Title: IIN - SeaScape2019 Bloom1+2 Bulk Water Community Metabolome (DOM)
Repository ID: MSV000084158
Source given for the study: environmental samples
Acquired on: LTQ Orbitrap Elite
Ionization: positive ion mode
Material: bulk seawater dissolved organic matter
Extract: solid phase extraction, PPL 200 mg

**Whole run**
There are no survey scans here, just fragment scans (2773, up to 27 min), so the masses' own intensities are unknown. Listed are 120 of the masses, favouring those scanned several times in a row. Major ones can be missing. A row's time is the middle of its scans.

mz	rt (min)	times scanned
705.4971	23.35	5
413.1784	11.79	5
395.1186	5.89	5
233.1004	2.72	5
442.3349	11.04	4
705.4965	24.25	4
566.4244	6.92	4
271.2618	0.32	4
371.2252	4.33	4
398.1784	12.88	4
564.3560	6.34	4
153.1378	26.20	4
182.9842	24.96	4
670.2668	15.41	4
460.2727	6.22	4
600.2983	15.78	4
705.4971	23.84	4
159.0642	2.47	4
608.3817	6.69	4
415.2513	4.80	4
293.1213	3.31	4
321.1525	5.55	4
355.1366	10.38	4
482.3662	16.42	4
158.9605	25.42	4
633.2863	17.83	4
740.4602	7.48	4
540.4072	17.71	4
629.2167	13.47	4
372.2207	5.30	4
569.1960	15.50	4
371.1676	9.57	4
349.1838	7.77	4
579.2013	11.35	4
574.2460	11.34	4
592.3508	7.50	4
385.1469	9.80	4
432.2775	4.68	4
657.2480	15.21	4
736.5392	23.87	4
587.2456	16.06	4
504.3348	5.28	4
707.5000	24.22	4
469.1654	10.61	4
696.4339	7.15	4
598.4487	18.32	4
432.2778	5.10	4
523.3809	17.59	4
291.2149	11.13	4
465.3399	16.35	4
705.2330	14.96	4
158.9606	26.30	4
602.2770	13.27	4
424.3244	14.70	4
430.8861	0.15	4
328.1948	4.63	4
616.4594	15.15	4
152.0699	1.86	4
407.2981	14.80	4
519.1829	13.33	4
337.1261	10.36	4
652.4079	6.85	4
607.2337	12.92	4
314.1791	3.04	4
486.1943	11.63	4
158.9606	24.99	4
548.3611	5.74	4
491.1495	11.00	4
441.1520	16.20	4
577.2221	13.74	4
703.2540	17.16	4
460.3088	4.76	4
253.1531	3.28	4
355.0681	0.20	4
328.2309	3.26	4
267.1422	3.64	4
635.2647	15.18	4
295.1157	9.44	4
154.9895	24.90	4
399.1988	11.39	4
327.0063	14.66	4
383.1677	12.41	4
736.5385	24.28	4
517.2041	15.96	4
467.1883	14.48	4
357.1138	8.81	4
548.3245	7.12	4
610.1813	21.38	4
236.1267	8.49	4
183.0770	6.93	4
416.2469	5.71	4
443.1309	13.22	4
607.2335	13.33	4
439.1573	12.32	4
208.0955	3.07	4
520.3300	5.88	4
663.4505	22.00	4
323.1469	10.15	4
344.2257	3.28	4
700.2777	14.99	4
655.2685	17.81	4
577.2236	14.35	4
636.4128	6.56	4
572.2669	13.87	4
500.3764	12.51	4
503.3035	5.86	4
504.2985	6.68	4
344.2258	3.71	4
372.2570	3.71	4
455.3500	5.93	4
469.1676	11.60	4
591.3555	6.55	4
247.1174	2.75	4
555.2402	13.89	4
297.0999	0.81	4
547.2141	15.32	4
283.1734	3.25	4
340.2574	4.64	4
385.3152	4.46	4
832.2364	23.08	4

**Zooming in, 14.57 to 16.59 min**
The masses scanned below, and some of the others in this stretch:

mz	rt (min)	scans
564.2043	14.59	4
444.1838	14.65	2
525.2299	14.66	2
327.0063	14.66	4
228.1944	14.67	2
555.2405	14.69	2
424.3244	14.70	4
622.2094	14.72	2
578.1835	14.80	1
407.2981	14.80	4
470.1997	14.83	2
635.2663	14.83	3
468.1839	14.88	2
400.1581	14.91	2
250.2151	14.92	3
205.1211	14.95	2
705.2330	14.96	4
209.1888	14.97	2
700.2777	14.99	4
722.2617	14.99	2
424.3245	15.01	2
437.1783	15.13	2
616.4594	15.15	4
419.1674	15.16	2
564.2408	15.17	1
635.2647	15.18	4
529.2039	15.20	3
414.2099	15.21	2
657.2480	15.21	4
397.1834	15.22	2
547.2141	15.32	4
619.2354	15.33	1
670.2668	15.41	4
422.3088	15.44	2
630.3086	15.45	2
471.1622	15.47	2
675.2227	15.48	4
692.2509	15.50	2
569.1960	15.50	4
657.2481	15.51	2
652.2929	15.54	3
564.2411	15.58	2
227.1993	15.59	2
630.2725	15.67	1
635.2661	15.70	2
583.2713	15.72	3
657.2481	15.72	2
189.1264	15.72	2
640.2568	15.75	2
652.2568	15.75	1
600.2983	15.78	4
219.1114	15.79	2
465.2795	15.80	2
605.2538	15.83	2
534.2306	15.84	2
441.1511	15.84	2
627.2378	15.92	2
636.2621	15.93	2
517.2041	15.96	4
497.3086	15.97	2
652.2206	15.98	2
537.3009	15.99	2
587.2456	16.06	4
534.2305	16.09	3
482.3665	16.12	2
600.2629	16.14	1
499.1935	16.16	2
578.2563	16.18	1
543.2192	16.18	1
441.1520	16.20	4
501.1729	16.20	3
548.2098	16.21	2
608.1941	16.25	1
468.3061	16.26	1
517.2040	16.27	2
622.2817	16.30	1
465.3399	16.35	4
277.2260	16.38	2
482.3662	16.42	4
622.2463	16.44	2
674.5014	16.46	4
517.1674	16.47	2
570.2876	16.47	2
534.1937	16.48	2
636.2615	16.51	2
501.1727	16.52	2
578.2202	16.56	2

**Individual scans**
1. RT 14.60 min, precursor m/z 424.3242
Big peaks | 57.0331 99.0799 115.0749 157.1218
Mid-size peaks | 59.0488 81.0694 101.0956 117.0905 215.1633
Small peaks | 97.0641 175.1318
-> [M+NH4]+ of C21H42O7; best candidate, uncertain: C=CCOCC(C)OCC(C)OCC(C)OCC(C)OCC(C)OCC(C)O. Likely class: Organooxygen compounds.
Assigned peaks: 57.0331 = C3H5O+; 59.0488 = C3H7O+; 81.0694 = C6H9+; 97.0641 = C6H9O+; 99.0799 = C6H11O+; 101.0956 = C6H13O+; 115.0749 = C6H11O2+; 117.0905 = C6H13O2+; 157.1218 = C9H17O2+; 175.1318 = C9H19O3+; 215.1633 = C12H23O3+
Ranked candidates for C21H42O7 [M+NH4]+: C=CCOCC(C)OCC(C)OCC(C)OCC(C)OCC(C)OCC(C)O 0.62; C=CCOC(C)COC(C)COC(C)COC(C)COC(C)COC(C)CO (in silico) 0.03; not listed 0.35

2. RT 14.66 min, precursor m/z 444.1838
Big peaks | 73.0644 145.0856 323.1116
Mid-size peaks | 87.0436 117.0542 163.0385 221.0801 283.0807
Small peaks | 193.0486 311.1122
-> C20H30NO10+; most likely C20H26O10 as [M+NH4]+. No structure assigned.
Assigned peaks: 73.0644 = C4H9O+; 87.0436 = C4H7O2+; 117.0542 = C5H9O3+; 145.0856 = C7H13O3+; 163.0385 = C9H7O3+; 193.0486 = C10H9O4+; 221.0801 = C12H13O4+; 283.0807 = C13H15O7+ (C7H15NO3 lost); 311.1122 = C15H19O7+ (C5H11NO3 lost); 323.1116 = C16H19O7+ (C4H11NO3 lost)

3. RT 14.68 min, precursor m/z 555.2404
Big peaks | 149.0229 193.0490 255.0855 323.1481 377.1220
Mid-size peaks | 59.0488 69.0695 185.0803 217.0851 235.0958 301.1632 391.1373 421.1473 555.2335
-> Ion formula probably C27H39O12+.
Assigned peaks: 59.0488 = C3H7O+; 69.0695 = C5H9+; 149.0229 = C8H5O3+; 185.0803 = C9H13O4+; 193.0490 = C10H9O4+; 217.0851 = C13H13O3+; 235.0958 = C13H15O4+; 255.0855 = C12H15O6+; 301.1632 = C15H25O6+; 323.1481 = C17H23O6+; 377.1220 = C19H21O8+ (C8H18O4 lost); 391.1373 = C20H23O8+ (C7H16O4 lost); 421.1473 = C21H25O9+ (C6H14O3 lost)

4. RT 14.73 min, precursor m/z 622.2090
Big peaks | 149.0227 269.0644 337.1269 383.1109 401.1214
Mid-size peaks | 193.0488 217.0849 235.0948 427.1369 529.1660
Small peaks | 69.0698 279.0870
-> C29H36NO14+; most likely C29H32O14 as [M+NH4]+. No structure assigned.
Assigned peaks: 69.0698 = C5H9+; 149.0227 = C8H5O3+; 193.0488 = C10H9O4+; 217.0849 = C13H13O3+; 235.0948 = C13H15O4+; 269.0644 = C12H13O7+; 337.1269 = C17H21O7+; 383.1109 = C21H19O7+; 401.1214 = C21H21O8+; 427.1369 = C23H23O8+ (C6H13NO6 lost)

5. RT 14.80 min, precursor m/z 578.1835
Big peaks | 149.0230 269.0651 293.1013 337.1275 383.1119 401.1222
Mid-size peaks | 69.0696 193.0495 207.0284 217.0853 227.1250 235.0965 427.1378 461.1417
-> C27H32NO13+; most likely C27H28O13 as [M+NH4]+. No structure assigned.
Assigned peaks: 69.0696 = C5H9+; 149.0230 = C8H5O3+; 193.0495 = C10H9O4+; 207.0284 = C10H7O5+; 217.0853 = C13H13O3+; 235.0965 = C13H15O4+; 269.0651 = C12H13O7+; 293.1013 = C15H17O6+; 337.1275 = C17H21O7+; 383.1119 = C21H19O7+ (C6H13NO6 lost); 401.1222 = C21H21O8+ (C6H11NO5 lost); 427.1378 = C23H23O8+ (C4H9NO5 lost); 461.1417 = C23H25O10+ (C4H7NO3 lost)

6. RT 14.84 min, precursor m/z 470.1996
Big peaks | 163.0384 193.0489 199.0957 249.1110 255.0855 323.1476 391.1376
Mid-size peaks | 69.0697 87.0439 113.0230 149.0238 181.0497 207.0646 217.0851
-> C22H32NO10+; most likely C22H28O10 as [M+NH4]+. No structure assigned.
Assigned peaks: 69.0697 = C5H9+; 87.0439 = C4H7O2+; 113.0230 = C5H5O3+; 149.0238 = C8H5O3+; 163.0384 = C9H7O3+; 181.0497 = C9H9O4+; 193.0489 = C10H9O4+; 199.0957 = C10H15O4+; 207.0646 = C11H11O4+; 217.0851 = C13H13O3+; 249.1110 = C14H17O4+; 255.0855 = C12H15O6+; 323.1476 = C17H23O6+ (C5H9NO4 lost); 391.1376 = C20H23O8+

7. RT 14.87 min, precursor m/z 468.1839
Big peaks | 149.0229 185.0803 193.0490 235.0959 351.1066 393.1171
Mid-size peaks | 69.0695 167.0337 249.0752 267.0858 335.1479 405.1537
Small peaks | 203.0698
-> C22H30NO10+; most likely C22H26O10 as [M+NH4]+. No structure assigned.
Assigned peaks: 69.0695 = C5H9+; 149.0229 = C8H5O3+; 167.0337 = C8H7O4+; 185.0803 = C9H13O4+; 193.0490 = C10H9O4+; 203.0698 = C12H11O3+; 235.0959 = C13H15O4+; 249.0752 = C13H13O5+; 267.0858 = C13H15O6+; 335.1479 = C18H23O6+ (C4H7NO4 lost); 351.1066 = C17H19O8+ (C5H11NO2 lost); 393.1171 = C19H21O9+ (C3H9NO lost); 405.1537 = C21H25O8+ (CH5NO2 lost)

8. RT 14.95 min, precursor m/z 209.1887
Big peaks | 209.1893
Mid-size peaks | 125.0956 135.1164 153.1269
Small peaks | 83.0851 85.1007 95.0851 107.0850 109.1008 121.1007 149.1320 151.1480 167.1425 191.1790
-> Composition C14H25O+; not identified further. Likely class: Organooxygen compounds.
Assigned peaks: 83.0851 = C6H11+ (C8H14O lost); 85.1007 = C6H13+ (C8H12O lost); 95.0851 = C7H11+ (C7H14O lost); 107.0850 = C8H11+ (C6H14O lost); 109.1008 = C8H13+ (C6H12O lost); 121.1007 = C9H13+ (C5H12O lost); 125.0956 = C8H13O+ (C6H12 lost); 135.1164 = C10H15+ (C4H10O lost); 149.1320 = C11H17+ (C3H8O lost); 151.1480 = C11H19+ (C3H6O lost); 153.1269 = C10H17O+ (C4H8 lost); 167.1425 = C11H19O+ (C3H6 lost); 191.1790 = C14H23+ (H2O lost); 209.1893 = C14H25O+ (precursor)
Ranked candidates for C14H26O2 [M+H-H2O]+: 2,4,7,9-Tetramethyl-5-decyne-4,7-diol, CC(C)CC(C)(O)C#CC(C)(O)CC(C)C 0.20; not listed 0.80

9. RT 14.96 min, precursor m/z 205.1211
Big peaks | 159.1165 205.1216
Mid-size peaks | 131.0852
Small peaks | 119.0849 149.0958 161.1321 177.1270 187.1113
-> Composition C13H17O2+; not identified further.
Assigned peaks: 119.0849 = C9H11+ (C4H6O2 lost); 131.0852 = C10H11+ (C3H6O2 lost); 149.0958 = C10H13O+ (C3H4O lost); 159.1165 = C12H15+ (CH2O2 lost); 161.1321 = C12H17+ (CO2 lost); 177.1270 = C12H17O+ (CO lost); 187.1113 = C13H15O+ (H2O lost); 205.1216 = C13H17O2+ (precursor)

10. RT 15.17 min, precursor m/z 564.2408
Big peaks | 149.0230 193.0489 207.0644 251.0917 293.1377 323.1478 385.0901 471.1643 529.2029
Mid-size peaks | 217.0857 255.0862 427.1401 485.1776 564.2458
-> C28H38NO11+; most likely C28H34O11 as [M+NH4]+. No structure assigned.
Assigned peaks: 149.0230 = C8H5O3+; 193.0489 = C10H9O4+; 207.0644 = C11H11O4+; 217.0857 = C13H13O3+; 255.0862 = C12H15O6+; 293.1377 = C16H21O5+; 323.1478 = C17H23O6+; 471.1643 = C25H27O9+; 485.1776 = C26H29O9+; 564.2458 = C28H38NO11+ (precursor)

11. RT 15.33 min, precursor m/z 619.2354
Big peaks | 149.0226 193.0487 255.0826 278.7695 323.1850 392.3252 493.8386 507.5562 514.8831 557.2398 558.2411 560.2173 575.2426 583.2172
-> Ion formula probably C31H39O13+. This ion alone may not settle the call.

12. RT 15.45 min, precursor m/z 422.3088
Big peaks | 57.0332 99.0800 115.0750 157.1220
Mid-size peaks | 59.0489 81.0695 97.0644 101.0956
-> C21H44NO7+; most likely C21H40O7 as [M+NH4]+. No structure assigned.
Assigned peaks: 57.0332 = C3H5O+; 59.0489 = C3H7O+; 81.0695 = C6H9+; 97.0644 = C6H9O+; 99.0800 = C6H11O+; 101.0956 = C6H13O+; 115.0750 = C6H11O2+; 157.1220 = C9H17O2+

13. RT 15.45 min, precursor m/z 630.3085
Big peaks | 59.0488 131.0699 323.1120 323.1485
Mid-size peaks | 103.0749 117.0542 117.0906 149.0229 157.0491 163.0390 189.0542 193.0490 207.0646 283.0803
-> C30H48NO13+; most likely C30H44O13 as [M+NH4]+. No structure assigned.
Assigned peaks: 59.0488 = C3H7O+; 103.0749 = C5H11O2+; 117.0542 = C5H9O3+; 117.0906 = C6H13O2+; 131.0699 = C6H11O3+; 149.0229 = C8H5O3+; 157.0491 = C7H9O4+; 163.0390 = C9H7O3+; 189.0542 = C11H9O3+; 193.0490 = C10H9O4+; 207.0646 = C11H11O4+; 283.0803 = C13H15O7+; 323.1120 = C16H19O7+; 323.1485 = C17H23O6+

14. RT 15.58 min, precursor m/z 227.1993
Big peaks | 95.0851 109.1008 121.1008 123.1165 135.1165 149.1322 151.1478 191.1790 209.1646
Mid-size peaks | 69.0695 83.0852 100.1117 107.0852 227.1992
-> Composition C14H27O2+; not identified further.
Assigned peaks: 69.0695 = C5H9+ (C9H18O2 lost); 83.0852 = C6H11+ (C8H16O2 lost); 95.0851 = C7H11+ (C7H16O2 lost); 107.0852 = C8H11+; 109.1008 = C8H13+ (C6H14O2 lost); 121.1008 = C9H13+; 123.1165 = C9H15+ (C5H12O2 lost); 149.1322 = C11H17+; 151.1478 = C11H19+ (C3H8O2 lost); 191.1790 = C14H23+ (2 H2O lost); 227.1992 = C14H27O2+ (precursor)

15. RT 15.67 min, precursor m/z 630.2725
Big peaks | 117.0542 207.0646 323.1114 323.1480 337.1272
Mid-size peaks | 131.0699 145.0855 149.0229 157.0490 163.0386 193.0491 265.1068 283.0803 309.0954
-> Ranked ion formulas (unconfirmed): C29H44NO14+ 0.80. Top candidate: [M+NH4]+ of C29H40O14. Under C29H44NO14+: fragment formulas: 337.1272 C17H21O7+, 323.1480 C17H23O6+, 323.1114 C16H19O7+, 309.0954 C15H17O7+, 283.0803 C13H15O7+, 265.1068 C14H17O5+, 207.0646 C11H11O4+, 193.0491 C10H9O4+, 163.0386 C9H7O3+, 157.0490 C7H9O4+, 149.0229 C8H5O3+, 145.0855 C7H13O3+, 131.0699 C6H11O3+, 117.0542 C5H9O3+.

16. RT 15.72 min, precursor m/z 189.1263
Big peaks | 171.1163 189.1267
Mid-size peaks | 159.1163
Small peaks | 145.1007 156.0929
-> Composition C13H17O+; not identified further.
Assigned peaks: 145.1007 = C11H13+ (C2H4O lost); 156.0929 = C12H12+•; 159.1163 = C12H15+ (CH2O lost); 171.1163 = C13H15+ (H2O lost); 189.1267 = C13H17O+ (precursor)

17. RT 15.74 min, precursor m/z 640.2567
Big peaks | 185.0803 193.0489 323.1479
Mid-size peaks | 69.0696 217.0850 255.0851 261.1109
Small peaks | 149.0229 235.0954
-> C30H42NO14+; most likely C30H38O14 as [M+NH4]+. No structure assigned.
Assigned peaks: 69.0696 = C5H9+; 149.0229 = C8H5O3+; 185.0803 = C9H13O4+; 193.0489 = C10H9O4+; 217.0850 = C13H13O3+; 235.0954 = C13H15O4+; 255.0851 = C12H15O6+; 261.1109 = C15H17O4+; 323.1479 = C17H23O6+

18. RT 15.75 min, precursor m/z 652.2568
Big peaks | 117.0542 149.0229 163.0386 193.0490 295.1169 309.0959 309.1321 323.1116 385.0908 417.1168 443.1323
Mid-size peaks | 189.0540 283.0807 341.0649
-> C31H42NO14+; most likely C31H38O14 as [M+NH4]+. No structure assigned.
Assigned peaks: 117.0542 = C5H9O3+; 149.0229 = C8H5O3+; 163.0386 = C9H7O3+; 189.0540 = C11H9O3+; 193.0490 = C10H9O4+; 283.0807 = C13H15O7+; 295.1169 = C15H19O6+; 309.0959 = C15H17O7+; 309.1321 = C16H21O6+; 323.1116 = C16H19O7+; 341.0649 = C18H13O7+; 385.0908 = C20H17O8+; 417.1168 = C21H21O9+; 443.1323 = C23H23O9+

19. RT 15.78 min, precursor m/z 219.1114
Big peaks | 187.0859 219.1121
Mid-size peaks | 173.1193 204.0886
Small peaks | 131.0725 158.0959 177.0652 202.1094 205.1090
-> C12H15N2O2+; most likely C12H14N2O2 as [M+H]+. No structure assigned.
Assigned peaks: 158.0959 = C11H12N+ (CH3NO2 lost); 177.0652 = C9H9N2O2+ (C3H6 lost); 187.0859 = C11H11N2O+ (CH4O lost); 204.0886 = C11H12N2O2+•; 219.1121 = C12H15N2O2+ (precursor)
Ranked candidates for C12H14N2O2 [M+H]+: 2,2,4-trimethyl-6-nitro-1H-quinoline, CC1=CC(C)(C)Nc2ccc([N+](=O)[O-])cc21 0.31; 2,2,4-trimethyl-7-nitro-1H-quinoline, CC1=CC(C)(C)Nc2cc([N+](=O)[O-])ccc21 0.21; 1,3,3-trimethyl-2-methylidene-5-nitroindole, C=C1N(C)c2ccc([N+](=O)[O-])cc2C1(C)C 0.06; not listed 0.42

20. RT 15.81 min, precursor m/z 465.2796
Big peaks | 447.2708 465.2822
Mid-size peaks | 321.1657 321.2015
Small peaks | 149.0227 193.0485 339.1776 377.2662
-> C24H42NaO7+; most likely C24H42O7 as [M+Na]+. No structure assigned.
Assigned peaks: 149.0227 = C8H5O3+; 193.0485 = C10H9O4+; 321.1657 = C16H26NaO5+ (C8H16O2 lost); 321.2015 = C17H30NaO4+ (C7H12O3 lost); 339.1776 = C16H28NaO6+ (C8H14O lost); 447.2708 = C24H40NaO6+ (H2O lost); 465.2822 = C24H42NaO7+ (precursor)

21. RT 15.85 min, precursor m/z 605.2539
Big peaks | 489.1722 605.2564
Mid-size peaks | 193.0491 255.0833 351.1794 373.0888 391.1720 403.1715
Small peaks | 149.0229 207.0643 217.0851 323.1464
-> C29H42NaO12+; most likely C29H42O12 as [M+Na]+. No structure assigned.
Assigned peaks: 149.0229 = C8H5O3+; 193.0491 = C10H9O4+; 207.0643 = C11H11O4+; 217.0851 = C13H13O3+; 255.0833 = C10H16NaO6+; 323.1464 = C15H24NaO6+; 351.1794 = C19H27O6+; 373.0888 = C17H18NaO8+; 391.1720 = C19H28NaO7+; 403.1715 = C20H28NaO7+; 489.1722 = C23H30NaO10+ (C6H12O2 lost); 605.2564 = C29H42NaO12+ (precursor)

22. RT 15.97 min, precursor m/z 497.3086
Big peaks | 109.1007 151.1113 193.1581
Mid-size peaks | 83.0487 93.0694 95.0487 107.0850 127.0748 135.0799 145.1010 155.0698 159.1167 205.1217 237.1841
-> Composition C27H45O8+; not identified further.
Assigned peaks: 83.0487 = C5H7O+; 93.0694 = C7H9+; 95.0487 = C6H7O+; 107.0850 = C8H11+; 109.1007 = C8H13+; 127.0748 = C7H11O2+; 135.0799 = C9H11O+; 145.1010 = C11H13+; 151.1113 = C10H15O+; 155.0698 = C8H11O3+; 159.1167 = C12H15+; 193.1581 = C13H21O+; 205.1217 = C13H17O2+; 237.1841 = C15H25O2+

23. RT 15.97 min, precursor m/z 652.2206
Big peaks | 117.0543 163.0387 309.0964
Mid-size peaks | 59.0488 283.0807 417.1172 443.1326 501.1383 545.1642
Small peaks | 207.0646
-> C30H38NO15+; most likely C30H34O15 as [M+NH4]+. No structure assigned.
Assigned peaks: 59.0488 = C3H7O+; 117.0543 = C5H9O3+; 163.0387 = C9H7O3+; 207.0646 = C11H11O4+; 283.0807 = C13H15O7+; 309.0964 = C15H17O7+; 417.1172 = C21H21O9+; 443.1326 = C23H23O9+; 501.1383 = C25H25O11+ (C5H13NO4 lost); 545.1642 = C27H29O12+ (C3H9NO3 lost)

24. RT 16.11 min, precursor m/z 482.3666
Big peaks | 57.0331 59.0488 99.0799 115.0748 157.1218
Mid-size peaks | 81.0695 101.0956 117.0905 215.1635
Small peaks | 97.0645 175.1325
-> C24H52NO8+; most likely C24H48O8 as [M+NH4]+. No structure assigned. Likely class: Organooxygen compounds.
Assigned peaks: 57.0331 = C3H5O+; 59.0488 = C3H7O+; 81.0695 = C6H9+; 97.0645 = C6H9O+; 99.0799 = C6H11O+; 101.0956 = C6H13O+; 115.0748 = C6H11O2+; 117.0905 = C6H13O2+; 157.1218 = C9H17O2+; 175.1325 = C9H19O3+; 215.1635 = C12H23O3+
Ranked candidates for C24H48O8 [M+NH4]+: C=CCOCC(C)OCC(C)OCC(C)OCC(C)OCC(C)OCC(C)OCC(C)O (in silico) 0.22; not listed 0.78

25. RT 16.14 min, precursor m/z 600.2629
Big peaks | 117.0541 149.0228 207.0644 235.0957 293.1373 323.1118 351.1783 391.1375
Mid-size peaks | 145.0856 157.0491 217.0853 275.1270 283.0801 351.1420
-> Ranked ion formulas (unconfirmed): C28H42NO13+ 0.41. Fragments with one fitting formula: 157.0491 C7H9O4+, 145.0856 C7H13O3+, 117.0541 C5H9O3+.

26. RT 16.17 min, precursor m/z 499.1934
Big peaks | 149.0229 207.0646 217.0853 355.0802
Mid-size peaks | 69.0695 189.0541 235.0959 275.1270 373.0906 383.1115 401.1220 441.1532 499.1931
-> Ion formula probably C27H31O9+.
Assigned peaks: 69.0695 = C5H9+; 149.0229 = C8H5O3+; 189.0541 = C11H9O3+; 207.0646 = C11H11O4+; 217.0853 = C13H13O3+; 235.0959 = C13H15O4+; 275.1270 = C16H19O4+; 355.0802 = C19H15O7+ (C8H16O2 lost); 373.0906 = C19H17O8+ (C8H14O lost); 383.1115 = C21H19O7+ (C6H12O2 lost); 401.1220 = C21H21O8+ (C6H10O lost); 441.1532 = C24H25O8+ (C3H6O lost); 499.1931 = C27H31O9+ (precursor)

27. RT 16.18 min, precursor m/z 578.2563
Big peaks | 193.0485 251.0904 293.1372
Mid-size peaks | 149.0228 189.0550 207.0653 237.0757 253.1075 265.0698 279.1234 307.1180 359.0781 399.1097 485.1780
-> C29H40NO11+; most likely C29H36O11 as [M+NH4]+. No structure assigned.
Assigned peaks: 149.0228 = C8H5O3+; 193.0485 = C10H9O4+; 207.0653 = C11H11O4+; 237.0757 = C12H13O5+; 251.0904 = C13H15O5+; 265.0698 = C13H13O6+; 293.1372 = C16H21O5+; 485.1780 = C26H29O9+

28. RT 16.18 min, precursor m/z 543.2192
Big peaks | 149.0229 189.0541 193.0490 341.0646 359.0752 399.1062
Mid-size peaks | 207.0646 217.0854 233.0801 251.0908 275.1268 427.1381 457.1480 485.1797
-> C29H35O10+; most likely C29H34O10 as [M+H]+. No structure assigned.
Assigned peaks: 149.0229 = C8H5O3+; 189.0541 = C11H9O3+; 193.0490 = C10H9O4+; 207.0646 = C11H11O4+; 217.0854 = C13H13O3+; 233.0801 = C13H13O4+; 251.0908 = C13H15O5+; 275.1268 = C16H19O4+; 341.0646 = C18H13O7+; 359.0752 = C18H15O8+ (C11H20O2 lost); 399.1062 = C21H19O8+ (C8H16O2 lost); 427.1381 = C23H23O8+ (C6H12O2 lost); 457.1480 = C24H25O9+ (C5H10O lost); 485.1797 = C26H29O9+ (C3H6O lost)

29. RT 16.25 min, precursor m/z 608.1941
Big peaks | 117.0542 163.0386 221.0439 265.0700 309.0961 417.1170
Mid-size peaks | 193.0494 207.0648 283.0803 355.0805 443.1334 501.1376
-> Ion formula probably C28H34NO14+.
Assigned peaks: 117.0542 = C5H9O3+; 163.0386 = C9H7O3+; 193.0494 = C10H9O4+; 207.0648 = C11H11O4+; 221.0439 = C11H9O5+; 265.0700 = C13H13O6+; 283.0803 = C13H15O7+; 309.0961 = C15H17O7+; 355.0805 = C19H15O7+; 417.1170 = C21H21O9+ (C7H13NO5 lost); 443.1334 = C23H23O9+ (C5H11NO5 lost); 501.1376 = C25H25O11+ (C3H9NO3 lost)

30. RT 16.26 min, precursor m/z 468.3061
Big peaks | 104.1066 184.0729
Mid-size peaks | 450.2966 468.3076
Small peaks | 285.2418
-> LPC 14:0, C22H46NO7P, [M+H]+; lysophosphatidylcholine by its class-specific fragments. The spectrum gives chain length, not branching or attachment site.
Assigned peaks: 104.1066 = C5H14NO+; 184.0729 = C5H15NO4P+; 285.2418 = C17H33O3+ (C5H14NO4P lost); 450.2966 = C22H45NO6P+ (H2O lost); 468.3076 = C22H47NO7P+ (precursor)

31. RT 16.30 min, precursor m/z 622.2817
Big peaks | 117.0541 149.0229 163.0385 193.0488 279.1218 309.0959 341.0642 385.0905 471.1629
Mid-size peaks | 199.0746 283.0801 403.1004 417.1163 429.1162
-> C31H44NO12+; most likely C31H40O12 as [M+NH4]+. No structure assigned.
Assigned peaks: 117.0541 = C5H9O3+; 149.0229 = C8H5O3+; 163.0385 = C9H7O3+; 193.0488 = C10H9O4+; 199.0746 = C13H11O2+; 279.1218 = C15H19O5+; 283.0801 = C13H15O7+; 309.0959 = C15H17O7+; 341.0642 = C18H13O7+; 403.1004 = C20H19O9+; 417.1163 = C21H21O9+

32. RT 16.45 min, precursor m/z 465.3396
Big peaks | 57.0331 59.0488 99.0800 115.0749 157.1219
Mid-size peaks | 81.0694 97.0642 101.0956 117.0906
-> Composition C24H49O8+; not identified further. Likely class: Organooxygen compounds.
Assigned peaks: 57.0331 = C3H5O+; 59.0488 = C3H7O+; 81.0694 = C6H9+; 97.0642 = C6H9O+; 99.0800 = C6H11O+; 101.0956 = C6H13O+; 115.0749 = C6H11O2+; 117.0906 = C6H13O2+; 157.1219 = C9H17O2+

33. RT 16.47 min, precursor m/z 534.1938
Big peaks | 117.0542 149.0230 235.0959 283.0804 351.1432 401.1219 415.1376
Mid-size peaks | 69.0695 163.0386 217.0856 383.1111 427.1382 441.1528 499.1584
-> C26H32NO11+; most likely C26H28O11 as [M+NH4]+. No structure assigned.
Assigned peaks: 69.0695 = C5H9+; 117.0542 = C5H9O3+; 149.0230 = C8H5O3+; 163.0386 = C9H7O3+; 217.0856 = C13H13O3+; 235.0959 = C13H15O4+; 283.0804 = C13H15O7+; 351.1432 = C18H23O7+ (C8H9NO4 lost); 383.1111 = C21H19O7+ (C5H13NO4 lost); 401.1219 = C21H21O8+ (C5H11NO3 lost); 415.1376 = C22H23O8+ (C4H9NO3 lost); 427.1382 = C23H23O8+ (C3H9NO3 lost); 441.1528 = C24H25O8+ (C2H7NO3 lost); 499.1584 = C26H27O10+ (H2O + NH3 lost)

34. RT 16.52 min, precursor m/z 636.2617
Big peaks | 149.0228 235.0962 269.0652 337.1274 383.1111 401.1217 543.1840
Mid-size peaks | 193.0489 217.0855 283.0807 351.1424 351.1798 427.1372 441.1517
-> C31H42NO13+; most likely C31H38O13 as [M+NH4]+. No structure assigned.
Assigned peaks: 149.0228 = C8H5O3+; 193.0489 = C10H9O4+; 217.0855 = C13H13O3+; 235.0962 = C13H15O4+; 269.0652 = C12H13O7+; 283.0807 = C13H15O7+; 337.1274 = C17H21O7+; 351.1424 = C18H23O7+; 351.1798 = C19H27O6+; 383.1111 = C21H19O7+; 401.1217 = C21H21O8+; 427.1372 = C23H23O8+; 441.1517 = C24H25O8+ (C7H17NO5 lost); 543.1840 = C28H31O11+

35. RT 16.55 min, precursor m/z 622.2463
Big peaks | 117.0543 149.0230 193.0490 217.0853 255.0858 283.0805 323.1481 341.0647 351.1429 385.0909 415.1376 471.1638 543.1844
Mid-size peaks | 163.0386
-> C30H40NO13+; most likely C30H36O13 as [M+NH4]+. No structure assigned. Likely class: Carboxylic acids and derivatives.
Assigned peaks: 117.0543 = C5H9O3+; 149.0230 = C8H5O3+; 163.0386 = C9H7O3+; 193.0490 = C10H9O4+; 217.0853 = C13H13O3+; 255.0858 = C12H15O6+; 283.0805 = C13H15O7+; 323.1481 = C17H23O6+; 341.0647 = C18H13O7+; 351.1429 = C18H23O7+; 385.0909 = C20H17O8+; 415.1376 = C22H23O8+; 471.1638 = C25H27O9+ (C5H13NO4 lost); 543.1844 = C28H31O11+

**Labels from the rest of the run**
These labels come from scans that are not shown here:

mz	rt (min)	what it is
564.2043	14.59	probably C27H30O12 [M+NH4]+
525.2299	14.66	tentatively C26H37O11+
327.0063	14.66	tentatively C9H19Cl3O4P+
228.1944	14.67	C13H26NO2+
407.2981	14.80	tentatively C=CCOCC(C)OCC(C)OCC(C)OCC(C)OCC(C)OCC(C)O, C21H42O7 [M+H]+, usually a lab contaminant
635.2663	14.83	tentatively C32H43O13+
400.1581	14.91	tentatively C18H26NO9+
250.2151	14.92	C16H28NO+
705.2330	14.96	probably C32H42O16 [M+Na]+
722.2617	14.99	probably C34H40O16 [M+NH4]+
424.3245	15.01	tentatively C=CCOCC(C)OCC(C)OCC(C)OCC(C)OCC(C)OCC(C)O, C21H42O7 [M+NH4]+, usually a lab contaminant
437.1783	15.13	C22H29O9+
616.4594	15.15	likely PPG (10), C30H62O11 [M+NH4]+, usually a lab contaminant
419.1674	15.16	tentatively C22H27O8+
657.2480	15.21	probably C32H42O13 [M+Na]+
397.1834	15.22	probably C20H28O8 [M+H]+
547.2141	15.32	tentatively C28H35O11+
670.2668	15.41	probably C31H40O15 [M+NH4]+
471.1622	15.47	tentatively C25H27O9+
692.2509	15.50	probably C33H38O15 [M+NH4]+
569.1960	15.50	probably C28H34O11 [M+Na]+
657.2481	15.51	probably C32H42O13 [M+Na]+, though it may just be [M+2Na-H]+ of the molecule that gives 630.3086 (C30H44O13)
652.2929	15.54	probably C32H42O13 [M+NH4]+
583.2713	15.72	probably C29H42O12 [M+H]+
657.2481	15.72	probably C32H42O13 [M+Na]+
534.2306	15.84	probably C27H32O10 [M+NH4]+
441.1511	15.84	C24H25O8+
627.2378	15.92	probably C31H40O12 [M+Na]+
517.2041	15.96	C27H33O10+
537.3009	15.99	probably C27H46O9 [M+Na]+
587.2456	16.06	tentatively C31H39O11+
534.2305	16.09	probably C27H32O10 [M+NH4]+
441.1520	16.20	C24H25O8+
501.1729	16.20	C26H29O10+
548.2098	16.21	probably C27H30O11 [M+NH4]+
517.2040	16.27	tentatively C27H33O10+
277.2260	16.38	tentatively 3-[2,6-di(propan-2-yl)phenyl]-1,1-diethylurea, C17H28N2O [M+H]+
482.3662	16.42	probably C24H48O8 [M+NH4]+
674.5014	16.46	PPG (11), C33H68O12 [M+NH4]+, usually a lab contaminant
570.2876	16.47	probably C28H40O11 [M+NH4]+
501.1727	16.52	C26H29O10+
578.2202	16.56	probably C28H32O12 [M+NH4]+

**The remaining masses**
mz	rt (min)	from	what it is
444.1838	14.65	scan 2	probably C20H26O10 [M+NH4]+
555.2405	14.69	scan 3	tentatively C27H39O12+
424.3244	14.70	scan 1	tentatively C=CCOCC(C)OCC(C)OCC(C)OCC(C)OCC(C)OCC(C)O, C21H42O7 [M+NH4]+, usually a lab contaminant
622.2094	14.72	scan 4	probably C29H32O14 [M+NH4]+
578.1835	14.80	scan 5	probably C27H28O13 [M+NH4]+
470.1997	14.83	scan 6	probably C22H28O10 [M+NH4]+
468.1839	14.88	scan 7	probably C22H26O10 [M+NH4]+
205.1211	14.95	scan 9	C13H17O2+
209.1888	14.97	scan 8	C14H25O+
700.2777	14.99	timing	probably [M+NH4]+ of the molecule that gives 705.2330 (C32H42O16)
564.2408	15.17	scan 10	probably C28H34O11 [M+NH4]+
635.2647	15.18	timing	probably [M+H]+ of the molecule that gives 657.2480 (C32H42O13)
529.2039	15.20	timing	probably [M+H-H2O]+ of the molecule that gives 564.2408 (C28H34O11)
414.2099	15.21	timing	probably [M+NH4]+ of the molecule that gives 397.1834 (C20H28O8)
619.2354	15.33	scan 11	tentatively C31H39O13+
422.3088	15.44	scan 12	probably C21H40O7 [M+NH4]+
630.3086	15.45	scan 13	probably C30H44O13 [M+NH4]+
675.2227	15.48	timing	probably [M+Na]+ of the molecule that gives 670.2668 (C31H40O15)
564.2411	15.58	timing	probably [M+NH4]+ of the molecule that gives 569.1960 (C28H34O11)
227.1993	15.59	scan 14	C14H27O2+
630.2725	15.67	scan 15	unlabelled
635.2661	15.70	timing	probably [M+H]+ of the molecule that gives 657.2481 (C32H42O13)
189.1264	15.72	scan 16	C13H17O+
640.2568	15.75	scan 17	probably C30H38O14 [M+NH4]+
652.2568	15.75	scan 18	probably C31H38O14 [M+NH4]+
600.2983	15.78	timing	probably [M+NH4]+ of the molecule that gives 583.2713 (C29H42O12)
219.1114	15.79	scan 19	probably C12H14N2O2 [M+H]+
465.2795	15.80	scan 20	probably C24H42O7 [M+Na]+
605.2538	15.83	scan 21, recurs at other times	probably C29H42O12 [M+Na]+ (perhaps background, or a peak's tail)
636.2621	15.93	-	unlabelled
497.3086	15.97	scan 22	C27H45O8+
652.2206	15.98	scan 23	probably C30H34O15 [M+NH4]+
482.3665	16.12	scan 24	probably C24H48O8 [M+NH4]+
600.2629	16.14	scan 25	unlabelled
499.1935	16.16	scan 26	tentatively C27H31O9+
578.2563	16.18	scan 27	probably C29H36O11 [M+NH4]+
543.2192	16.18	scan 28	probably C29H34O10 [M+H]+
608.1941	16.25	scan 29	tentatively C28H34NO14+
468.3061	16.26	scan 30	LPC 14:0, C22H46NO7P [M+H]+
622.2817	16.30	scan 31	probably C31H40O12 [M+NH4]+
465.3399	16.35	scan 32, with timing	probably [M+H]+ of the molecule that gives 482.3662 (C24H48O8)
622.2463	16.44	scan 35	probably C30H36O13 [M+NH4]+
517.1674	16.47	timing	probably [M+H]+ of the molecule that gives 534.1937 (C26H28O11)
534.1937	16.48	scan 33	probably C26H28O11 [M+NH4]+
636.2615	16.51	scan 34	probably C31H38O13 [M+NH4]+

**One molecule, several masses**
- At 14.96 min, 2 masses probably come from one molecule, C32H42O16: 705.2330 [M+Na]+ and 700.2777 [M+NH4]+.
- At 15.17 min, 2 masses probably come from one molecule, C28H34O11: 564.2408 [M+NH4]+ and 529.2039 [M+H-H2O]+.
- At 15.21 min, 2 masses probably come from one molecule, C32H42O13: 657.2480 [M+Na]+ and 635.2647 [M+H]+.
- At 15.22 min, 2 masses probably come from one molecule, C20H28O8: 397.1834 [M+H]+ and 414.2099 [M+NH4]+.
- At 15.41 min, 2 masses probably come from one molecule, C31H40O15: 670.2668 [M+NH4]+ and 675.2227 [M+Na]+.
- At 15.50 min, 2 masses probably come from one molecule, C28H34O11: 569.1960 [M+Na]+ and 564.2411 [M+NH4]+.
- At 15.72 min, 2 masses probably come from one molecule, C29H42O12: 583.2713 [M+H]+ and 600.2983 [M+NH4]+.
- At 15.72 min, 2 masses probably come from one molecule, C32H42O13: 657.2481 [M+Na]+ and 635.2661 [M+H]+.
- At 16.42 min, 2 masses probably come from one molecule, C24H48O8: 482.3662 [M+NH4]+ and 465.3399 [M+H]+.
- At 16.48 min, 2 masses probably come from one molecule, C26H28O11: 534.1937 [M+NH4]+ and 517.1674 [M+H]+.